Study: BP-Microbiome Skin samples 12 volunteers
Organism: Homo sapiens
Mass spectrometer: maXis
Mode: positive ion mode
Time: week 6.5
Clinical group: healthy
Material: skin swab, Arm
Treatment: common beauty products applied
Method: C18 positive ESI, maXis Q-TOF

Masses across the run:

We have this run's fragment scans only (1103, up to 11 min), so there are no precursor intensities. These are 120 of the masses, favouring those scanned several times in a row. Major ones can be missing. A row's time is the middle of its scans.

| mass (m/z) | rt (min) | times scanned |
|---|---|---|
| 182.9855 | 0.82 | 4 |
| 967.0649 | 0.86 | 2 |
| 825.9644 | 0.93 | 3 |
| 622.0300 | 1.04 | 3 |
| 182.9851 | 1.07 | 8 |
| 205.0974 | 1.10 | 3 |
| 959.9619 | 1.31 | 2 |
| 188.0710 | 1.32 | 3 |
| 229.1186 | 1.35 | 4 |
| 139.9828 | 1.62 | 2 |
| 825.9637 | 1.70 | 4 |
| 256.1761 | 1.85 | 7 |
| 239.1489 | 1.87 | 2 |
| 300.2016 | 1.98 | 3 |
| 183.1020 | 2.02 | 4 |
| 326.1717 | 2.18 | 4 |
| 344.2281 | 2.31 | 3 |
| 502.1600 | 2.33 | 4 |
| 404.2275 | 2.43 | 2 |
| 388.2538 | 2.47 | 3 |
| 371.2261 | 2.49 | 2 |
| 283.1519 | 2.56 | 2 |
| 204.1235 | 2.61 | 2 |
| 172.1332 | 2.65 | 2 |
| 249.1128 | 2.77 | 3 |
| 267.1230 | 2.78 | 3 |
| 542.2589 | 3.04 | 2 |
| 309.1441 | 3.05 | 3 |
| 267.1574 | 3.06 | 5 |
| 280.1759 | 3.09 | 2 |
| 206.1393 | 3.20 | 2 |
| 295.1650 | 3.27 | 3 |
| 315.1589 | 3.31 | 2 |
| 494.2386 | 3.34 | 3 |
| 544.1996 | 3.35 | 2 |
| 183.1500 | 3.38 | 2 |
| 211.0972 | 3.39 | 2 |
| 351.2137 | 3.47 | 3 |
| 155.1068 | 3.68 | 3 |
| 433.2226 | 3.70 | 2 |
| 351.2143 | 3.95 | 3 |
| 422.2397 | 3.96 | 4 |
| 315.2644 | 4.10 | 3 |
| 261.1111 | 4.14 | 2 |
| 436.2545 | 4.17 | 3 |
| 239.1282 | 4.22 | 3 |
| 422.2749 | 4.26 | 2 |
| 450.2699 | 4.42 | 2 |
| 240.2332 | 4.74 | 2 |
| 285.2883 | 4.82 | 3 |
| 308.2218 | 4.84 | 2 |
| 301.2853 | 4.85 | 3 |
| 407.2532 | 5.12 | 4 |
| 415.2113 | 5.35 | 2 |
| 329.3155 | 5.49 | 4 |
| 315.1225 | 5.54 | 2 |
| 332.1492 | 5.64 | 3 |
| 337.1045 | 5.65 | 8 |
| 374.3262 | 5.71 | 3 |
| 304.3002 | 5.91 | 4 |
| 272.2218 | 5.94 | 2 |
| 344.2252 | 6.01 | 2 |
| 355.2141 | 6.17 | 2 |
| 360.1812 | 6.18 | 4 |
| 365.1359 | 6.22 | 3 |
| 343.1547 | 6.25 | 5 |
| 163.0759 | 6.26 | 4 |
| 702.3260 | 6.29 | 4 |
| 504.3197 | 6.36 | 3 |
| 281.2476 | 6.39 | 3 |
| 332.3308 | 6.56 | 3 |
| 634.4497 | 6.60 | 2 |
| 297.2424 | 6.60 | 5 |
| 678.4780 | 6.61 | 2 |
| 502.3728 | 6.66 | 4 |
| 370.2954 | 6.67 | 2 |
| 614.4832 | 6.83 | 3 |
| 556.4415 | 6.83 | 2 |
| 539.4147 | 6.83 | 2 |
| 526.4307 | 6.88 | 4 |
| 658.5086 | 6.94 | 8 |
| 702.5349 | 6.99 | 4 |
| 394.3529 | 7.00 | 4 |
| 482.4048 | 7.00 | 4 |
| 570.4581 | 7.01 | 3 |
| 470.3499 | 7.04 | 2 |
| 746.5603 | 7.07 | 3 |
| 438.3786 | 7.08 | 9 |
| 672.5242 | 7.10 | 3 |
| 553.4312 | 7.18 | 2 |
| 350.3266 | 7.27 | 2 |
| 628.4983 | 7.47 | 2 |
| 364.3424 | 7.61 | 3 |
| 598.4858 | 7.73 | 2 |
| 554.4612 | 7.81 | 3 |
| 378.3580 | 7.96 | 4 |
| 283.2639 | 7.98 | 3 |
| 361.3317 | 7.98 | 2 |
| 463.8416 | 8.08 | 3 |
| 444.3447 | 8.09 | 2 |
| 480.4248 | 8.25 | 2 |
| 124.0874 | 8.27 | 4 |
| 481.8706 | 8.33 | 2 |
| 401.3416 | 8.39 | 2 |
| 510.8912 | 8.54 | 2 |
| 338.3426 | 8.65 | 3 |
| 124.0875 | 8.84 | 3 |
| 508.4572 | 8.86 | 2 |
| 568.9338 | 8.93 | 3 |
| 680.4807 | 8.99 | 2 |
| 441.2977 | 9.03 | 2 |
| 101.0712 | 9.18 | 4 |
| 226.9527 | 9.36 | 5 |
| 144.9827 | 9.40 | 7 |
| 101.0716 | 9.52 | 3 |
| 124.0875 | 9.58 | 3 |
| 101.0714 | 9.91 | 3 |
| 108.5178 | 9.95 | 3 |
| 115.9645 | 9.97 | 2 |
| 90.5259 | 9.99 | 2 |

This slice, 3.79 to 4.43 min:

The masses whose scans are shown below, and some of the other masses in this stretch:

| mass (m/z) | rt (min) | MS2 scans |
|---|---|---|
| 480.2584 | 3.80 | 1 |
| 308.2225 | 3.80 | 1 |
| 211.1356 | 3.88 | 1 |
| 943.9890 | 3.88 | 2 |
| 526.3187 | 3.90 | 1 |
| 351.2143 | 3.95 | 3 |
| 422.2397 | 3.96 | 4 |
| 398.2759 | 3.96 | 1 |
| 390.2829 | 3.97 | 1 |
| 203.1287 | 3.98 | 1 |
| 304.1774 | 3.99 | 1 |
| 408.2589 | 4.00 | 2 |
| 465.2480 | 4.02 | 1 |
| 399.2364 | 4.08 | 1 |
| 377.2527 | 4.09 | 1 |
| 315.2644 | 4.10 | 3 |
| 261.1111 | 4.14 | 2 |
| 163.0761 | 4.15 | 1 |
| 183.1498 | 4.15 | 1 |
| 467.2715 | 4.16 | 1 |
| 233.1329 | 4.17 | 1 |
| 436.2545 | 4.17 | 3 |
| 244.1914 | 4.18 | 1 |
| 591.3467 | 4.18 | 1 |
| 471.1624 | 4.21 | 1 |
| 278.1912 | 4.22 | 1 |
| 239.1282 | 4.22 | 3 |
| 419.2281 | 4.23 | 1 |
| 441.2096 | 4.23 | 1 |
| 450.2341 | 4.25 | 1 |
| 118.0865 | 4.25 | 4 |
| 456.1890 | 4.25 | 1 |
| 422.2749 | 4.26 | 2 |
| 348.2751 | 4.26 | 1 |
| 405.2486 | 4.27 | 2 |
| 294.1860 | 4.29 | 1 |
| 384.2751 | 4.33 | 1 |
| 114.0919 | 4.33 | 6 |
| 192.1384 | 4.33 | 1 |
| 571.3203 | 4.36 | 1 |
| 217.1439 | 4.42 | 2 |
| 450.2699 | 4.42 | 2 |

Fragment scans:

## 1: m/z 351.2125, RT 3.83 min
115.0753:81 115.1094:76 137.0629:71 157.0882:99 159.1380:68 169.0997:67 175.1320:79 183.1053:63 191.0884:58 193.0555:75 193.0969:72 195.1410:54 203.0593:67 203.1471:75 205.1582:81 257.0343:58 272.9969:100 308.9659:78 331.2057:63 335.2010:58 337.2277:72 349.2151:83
Neutral losses: HF to 331.2057.

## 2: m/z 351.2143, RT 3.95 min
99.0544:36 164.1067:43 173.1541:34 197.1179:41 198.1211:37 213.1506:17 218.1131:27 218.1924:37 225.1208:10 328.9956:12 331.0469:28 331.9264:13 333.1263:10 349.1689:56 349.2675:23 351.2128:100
Tentative composition C20H31O5+. This scan alone may not settle the call.

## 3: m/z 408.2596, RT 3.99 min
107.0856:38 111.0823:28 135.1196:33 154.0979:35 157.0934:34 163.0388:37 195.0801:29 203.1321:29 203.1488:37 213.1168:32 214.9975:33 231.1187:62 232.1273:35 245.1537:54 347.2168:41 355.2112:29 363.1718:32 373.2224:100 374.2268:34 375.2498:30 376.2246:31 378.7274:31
Neutral losses: H2O + NH3 to 373.2224. Low-mass fragments fit 107.0856 C8H11+.

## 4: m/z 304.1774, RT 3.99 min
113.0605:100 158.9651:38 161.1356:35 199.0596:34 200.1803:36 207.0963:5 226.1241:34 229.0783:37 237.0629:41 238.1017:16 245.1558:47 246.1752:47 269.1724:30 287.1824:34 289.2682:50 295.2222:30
Tentative composition C14H26NO6+. The call may need more than this one scan. Some main peaks are unassigned, so the spectrum may be mixed.

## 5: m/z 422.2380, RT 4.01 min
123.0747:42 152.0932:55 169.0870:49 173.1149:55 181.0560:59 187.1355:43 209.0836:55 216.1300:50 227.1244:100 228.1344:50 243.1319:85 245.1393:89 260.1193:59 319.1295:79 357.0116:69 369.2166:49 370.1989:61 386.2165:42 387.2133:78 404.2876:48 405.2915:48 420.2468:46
Neutral losses: 2 H2O to 386.2165.

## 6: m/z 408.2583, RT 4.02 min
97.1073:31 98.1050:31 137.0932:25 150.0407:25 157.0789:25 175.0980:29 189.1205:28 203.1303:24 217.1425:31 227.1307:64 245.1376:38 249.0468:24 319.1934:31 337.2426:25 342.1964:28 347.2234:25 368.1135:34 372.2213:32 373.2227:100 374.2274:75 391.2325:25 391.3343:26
Neutral losses: NH3 to 391.2325, H2O + NH3 to 373.2227.

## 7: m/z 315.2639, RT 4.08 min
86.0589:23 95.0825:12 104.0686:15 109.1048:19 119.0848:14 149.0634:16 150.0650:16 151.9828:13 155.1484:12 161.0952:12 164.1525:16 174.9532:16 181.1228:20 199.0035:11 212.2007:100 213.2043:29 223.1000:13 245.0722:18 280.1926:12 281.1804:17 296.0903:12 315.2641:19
Ion formula C17H35N2O3+; adduct and structure open. This scan alone may not settle the call. Some main peaks are unassigned, so the spectrum may be mixed.

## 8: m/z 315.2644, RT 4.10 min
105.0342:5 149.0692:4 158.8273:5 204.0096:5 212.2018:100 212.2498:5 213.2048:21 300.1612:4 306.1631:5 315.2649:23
Ion formula C17H35N2O3+; adduct and structure open. This scan alone may not settle the call. Estimated probability 0.97.
Chance of each structure for C17H34N2O3 [M+H]+: 2-[3-(decanoylamino)propyl-dimethylazaniumyl]acetate, CCCCCCCCCC(=O)NCCC[N+](C)(C)CC(=O)[O-] (48%); other (52%)
Annotated peaks: m/z 105.0342 C7H5O+; m/z 212.2018 C13H26NO+; m/z 315.2649 C17H35N2O3+ precursor

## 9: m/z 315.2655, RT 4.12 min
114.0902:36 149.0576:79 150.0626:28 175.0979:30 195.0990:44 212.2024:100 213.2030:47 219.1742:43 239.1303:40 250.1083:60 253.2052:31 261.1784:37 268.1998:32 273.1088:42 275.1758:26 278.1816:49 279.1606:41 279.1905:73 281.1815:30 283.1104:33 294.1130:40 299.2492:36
Ion formula C17H35N2O3+; adduct and structure open. This scan alone may not settle the call. Some main peaks are unassigned, so the spectrum may be mixed.

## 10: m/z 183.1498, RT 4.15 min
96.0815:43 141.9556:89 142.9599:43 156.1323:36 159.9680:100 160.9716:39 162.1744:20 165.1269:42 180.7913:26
Ion formula C10H19N2O+; adduct and structure open. This scan alone may not settle the call. Some main peaks are unassigned, so the spectrum may be mixed.

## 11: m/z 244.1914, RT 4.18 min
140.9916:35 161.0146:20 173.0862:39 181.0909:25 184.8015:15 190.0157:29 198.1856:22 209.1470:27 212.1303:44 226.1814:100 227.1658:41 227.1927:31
Tentative composition C13H26NO3+. Some main peaks are unassigned, so the spectrum may be mixed.

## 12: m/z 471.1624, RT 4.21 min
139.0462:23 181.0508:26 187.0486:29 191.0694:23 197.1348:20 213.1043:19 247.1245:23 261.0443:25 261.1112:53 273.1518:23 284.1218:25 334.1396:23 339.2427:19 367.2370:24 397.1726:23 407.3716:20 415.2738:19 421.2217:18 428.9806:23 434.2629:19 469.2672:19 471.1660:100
Tentative composition C20H32KO10+. Another ion of the same compound would help confirm this. Some main peaks are unassigned, so the spectrum may be mixed.

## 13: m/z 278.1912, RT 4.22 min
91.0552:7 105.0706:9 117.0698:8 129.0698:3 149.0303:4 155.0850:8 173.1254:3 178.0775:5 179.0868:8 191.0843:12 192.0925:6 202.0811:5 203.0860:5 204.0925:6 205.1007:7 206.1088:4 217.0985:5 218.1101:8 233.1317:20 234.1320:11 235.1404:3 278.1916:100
Ion formula C20H24N+; adduct and structure open. Estimated probability 1.00. Likely class: Dibenzocycloheptenes.
Annotated peaks: m/z 91.0552 C7H7+; m/z 105.0706 C8H9+; m/z 117.0698 C9H9+; m/z 129.0698 C10H9+; m/z 155.0850 C12H11+; m/z 179.0868 C14H11+ (loss of C6H13N); m/z 191.0843 C15H11+ (loss of C5H13N); m/z 205.1007 C16H13+ (loss of C4H11N); m/z 233.1317 C18H17+ (loss of C2H7N); m/z 278.1916 C20H24N+ precursor

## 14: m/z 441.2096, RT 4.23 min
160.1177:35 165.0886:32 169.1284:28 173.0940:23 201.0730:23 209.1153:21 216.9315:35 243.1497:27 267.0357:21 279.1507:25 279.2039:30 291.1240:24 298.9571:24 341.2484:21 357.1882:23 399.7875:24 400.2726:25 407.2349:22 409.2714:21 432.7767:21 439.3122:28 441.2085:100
Ion formula C20H34NaO9+; adduct and structure open. Another ion of the same compound would help confirm this. Some main peaks are unassigned, so the spectrum may be mixed.

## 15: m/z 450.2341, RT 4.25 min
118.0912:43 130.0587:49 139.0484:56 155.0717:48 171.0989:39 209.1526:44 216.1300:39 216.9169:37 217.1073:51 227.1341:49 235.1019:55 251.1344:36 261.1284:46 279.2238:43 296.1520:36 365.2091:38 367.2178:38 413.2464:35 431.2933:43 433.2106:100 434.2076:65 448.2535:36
Ion formula C20H36NO10+; adduct and structure open. This scan alone may not settle the call. Some main peaks are unassigned, so the spectrum may be mixed.

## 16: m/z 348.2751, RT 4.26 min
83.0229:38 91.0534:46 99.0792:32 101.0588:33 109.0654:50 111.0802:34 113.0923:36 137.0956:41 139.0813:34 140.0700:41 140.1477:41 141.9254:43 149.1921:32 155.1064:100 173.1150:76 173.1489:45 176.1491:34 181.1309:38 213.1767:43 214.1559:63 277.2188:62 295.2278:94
Tentative composition C18H38NO5+. This scan alone may not settle the call. Some main peaks are unassigned, so the spectrum may be mixed.

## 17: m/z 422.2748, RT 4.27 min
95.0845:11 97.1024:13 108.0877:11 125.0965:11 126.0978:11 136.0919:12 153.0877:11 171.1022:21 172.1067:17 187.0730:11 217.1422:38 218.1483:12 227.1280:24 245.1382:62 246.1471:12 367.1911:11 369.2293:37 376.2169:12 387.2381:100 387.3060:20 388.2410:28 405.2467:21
Tentative composition C20H40NO8+.
Annotated peaks: m/z 95.0845 C7H11+; m/z 97.1024 C7H13+; m/z 125.0965 C8H13O+; m/z 171.1022 C9H15O3+; m/z 217.1422 C11H21O4+; m/z 227.1280 C12H19O4+; m/z 245.1382 C12H21O5+; m/z 369.2293 C20H33O6+ (loss of 2 H2O + NH3); m/z 387.2381 C20H35O7+ (loss of H2O + NH3); m/z 405.2467 C20H37O8+ (loss of NH3)

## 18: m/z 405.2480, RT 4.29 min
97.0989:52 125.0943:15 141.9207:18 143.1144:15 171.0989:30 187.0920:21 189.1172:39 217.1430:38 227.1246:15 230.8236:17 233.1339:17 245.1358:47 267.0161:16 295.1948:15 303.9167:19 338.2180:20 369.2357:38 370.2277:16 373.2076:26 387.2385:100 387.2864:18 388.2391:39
Tentative composition C21H35F2O5+. This scan alone may not settle the call. Some main peaks are unassigned, so the spectrum may be mixed.

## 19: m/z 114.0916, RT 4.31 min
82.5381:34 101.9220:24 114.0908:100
Ion formula C6H12NO+; adduct and structure open. This scan alone may not settle the call.

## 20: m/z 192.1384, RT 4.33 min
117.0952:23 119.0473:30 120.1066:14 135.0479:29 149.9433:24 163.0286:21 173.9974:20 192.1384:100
Tentative composition C12H18NO+. Some main peaks are unassigned, so the spectrum may be mixed.

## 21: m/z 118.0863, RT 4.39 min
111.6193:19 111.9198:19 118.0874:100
Tentative composition C5H12NO2+. This scan alone may not settle the call.

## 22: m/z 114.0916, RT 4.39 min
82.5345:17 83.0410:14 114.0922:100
Tentative composition C6H12NO+. This scan alone may not settle the call.

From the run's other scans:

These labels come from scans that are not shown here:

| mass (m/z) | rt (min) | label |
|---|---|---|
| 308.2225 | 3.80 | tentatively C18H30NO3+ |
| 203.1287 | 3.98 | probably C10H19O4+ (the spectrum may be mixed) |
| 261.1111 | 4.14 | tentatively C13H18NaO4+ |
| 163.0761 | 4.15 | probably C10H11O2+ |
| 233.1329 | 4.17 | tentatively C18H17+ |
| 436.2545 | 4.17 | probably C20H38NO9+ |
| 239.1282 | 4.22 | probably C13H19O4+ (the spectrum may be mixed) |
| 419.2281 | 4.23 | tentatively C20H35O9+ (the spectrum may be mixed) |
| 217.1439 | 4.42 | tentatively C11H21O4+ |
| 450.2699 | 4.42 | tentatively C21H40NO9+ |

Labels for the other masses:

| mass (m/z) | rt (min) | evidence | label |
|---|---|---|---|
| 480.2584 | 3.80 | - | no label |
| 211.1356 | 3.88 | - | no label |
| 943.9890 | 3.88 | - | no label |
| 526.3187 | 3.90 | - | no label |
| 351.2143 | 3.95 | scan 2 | tentatively C20H31O5+ |
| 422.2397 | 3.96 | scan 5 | no label |
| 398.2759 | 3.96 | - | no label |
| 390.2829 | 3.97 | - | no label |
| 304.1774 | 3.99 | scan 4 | tentatively C14H26NO6+ (the spectrum may be mixed) |
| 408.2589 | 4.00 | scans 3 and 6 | no label |
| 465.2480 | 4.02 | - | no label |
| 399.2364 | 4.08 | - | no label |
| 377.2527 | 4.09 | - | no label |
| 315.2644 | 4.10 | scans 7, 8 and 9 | probably C17H35N2O3+ (the spectrum may be mixed) |
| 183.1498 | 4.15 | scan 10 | probably C10H19N2O+ (the spectrum may be mixed) |
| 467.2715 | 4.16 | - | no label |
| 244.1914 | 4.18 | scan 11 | tentatively C13H26NO3+ (the spectrum may be mixed) |
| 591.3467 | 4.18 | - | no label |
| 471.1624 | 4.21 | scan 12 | tentatively C20H32KO10+ (the spectrum may be mixed) |
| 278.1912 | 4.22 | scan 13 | C20H24N+ |
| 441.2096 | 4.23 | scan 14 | probably C20H34NaO9+ (the spectrum may be mixed) |
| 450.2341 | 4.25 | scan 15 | probably C20H36NO10+ (the spectrum may be mixed) |
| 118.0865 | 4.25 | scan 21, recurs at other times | tentatively C5H12NO2+ (perhaps background, or a peak's tail) |
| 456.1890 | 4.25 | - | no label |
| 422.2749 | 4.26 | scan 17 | tentatively C20H40NO8+ |
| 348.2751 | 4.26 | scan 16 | tentatively C18H38NO5+ (the spectrum may be mixed) |
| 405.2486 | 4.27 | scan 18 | tentatively C21H35F2O5+ (the spectrum may be mixed) |
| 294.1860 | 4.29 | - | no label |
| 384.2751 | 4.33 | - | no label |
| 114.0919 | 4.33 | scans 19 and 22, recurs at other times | probably C6H12NO+ (perhaps background, or a peak's tail) |
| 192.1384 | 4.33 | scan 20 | tentatively C12H18NO+ (the spectrum may be mixed) |
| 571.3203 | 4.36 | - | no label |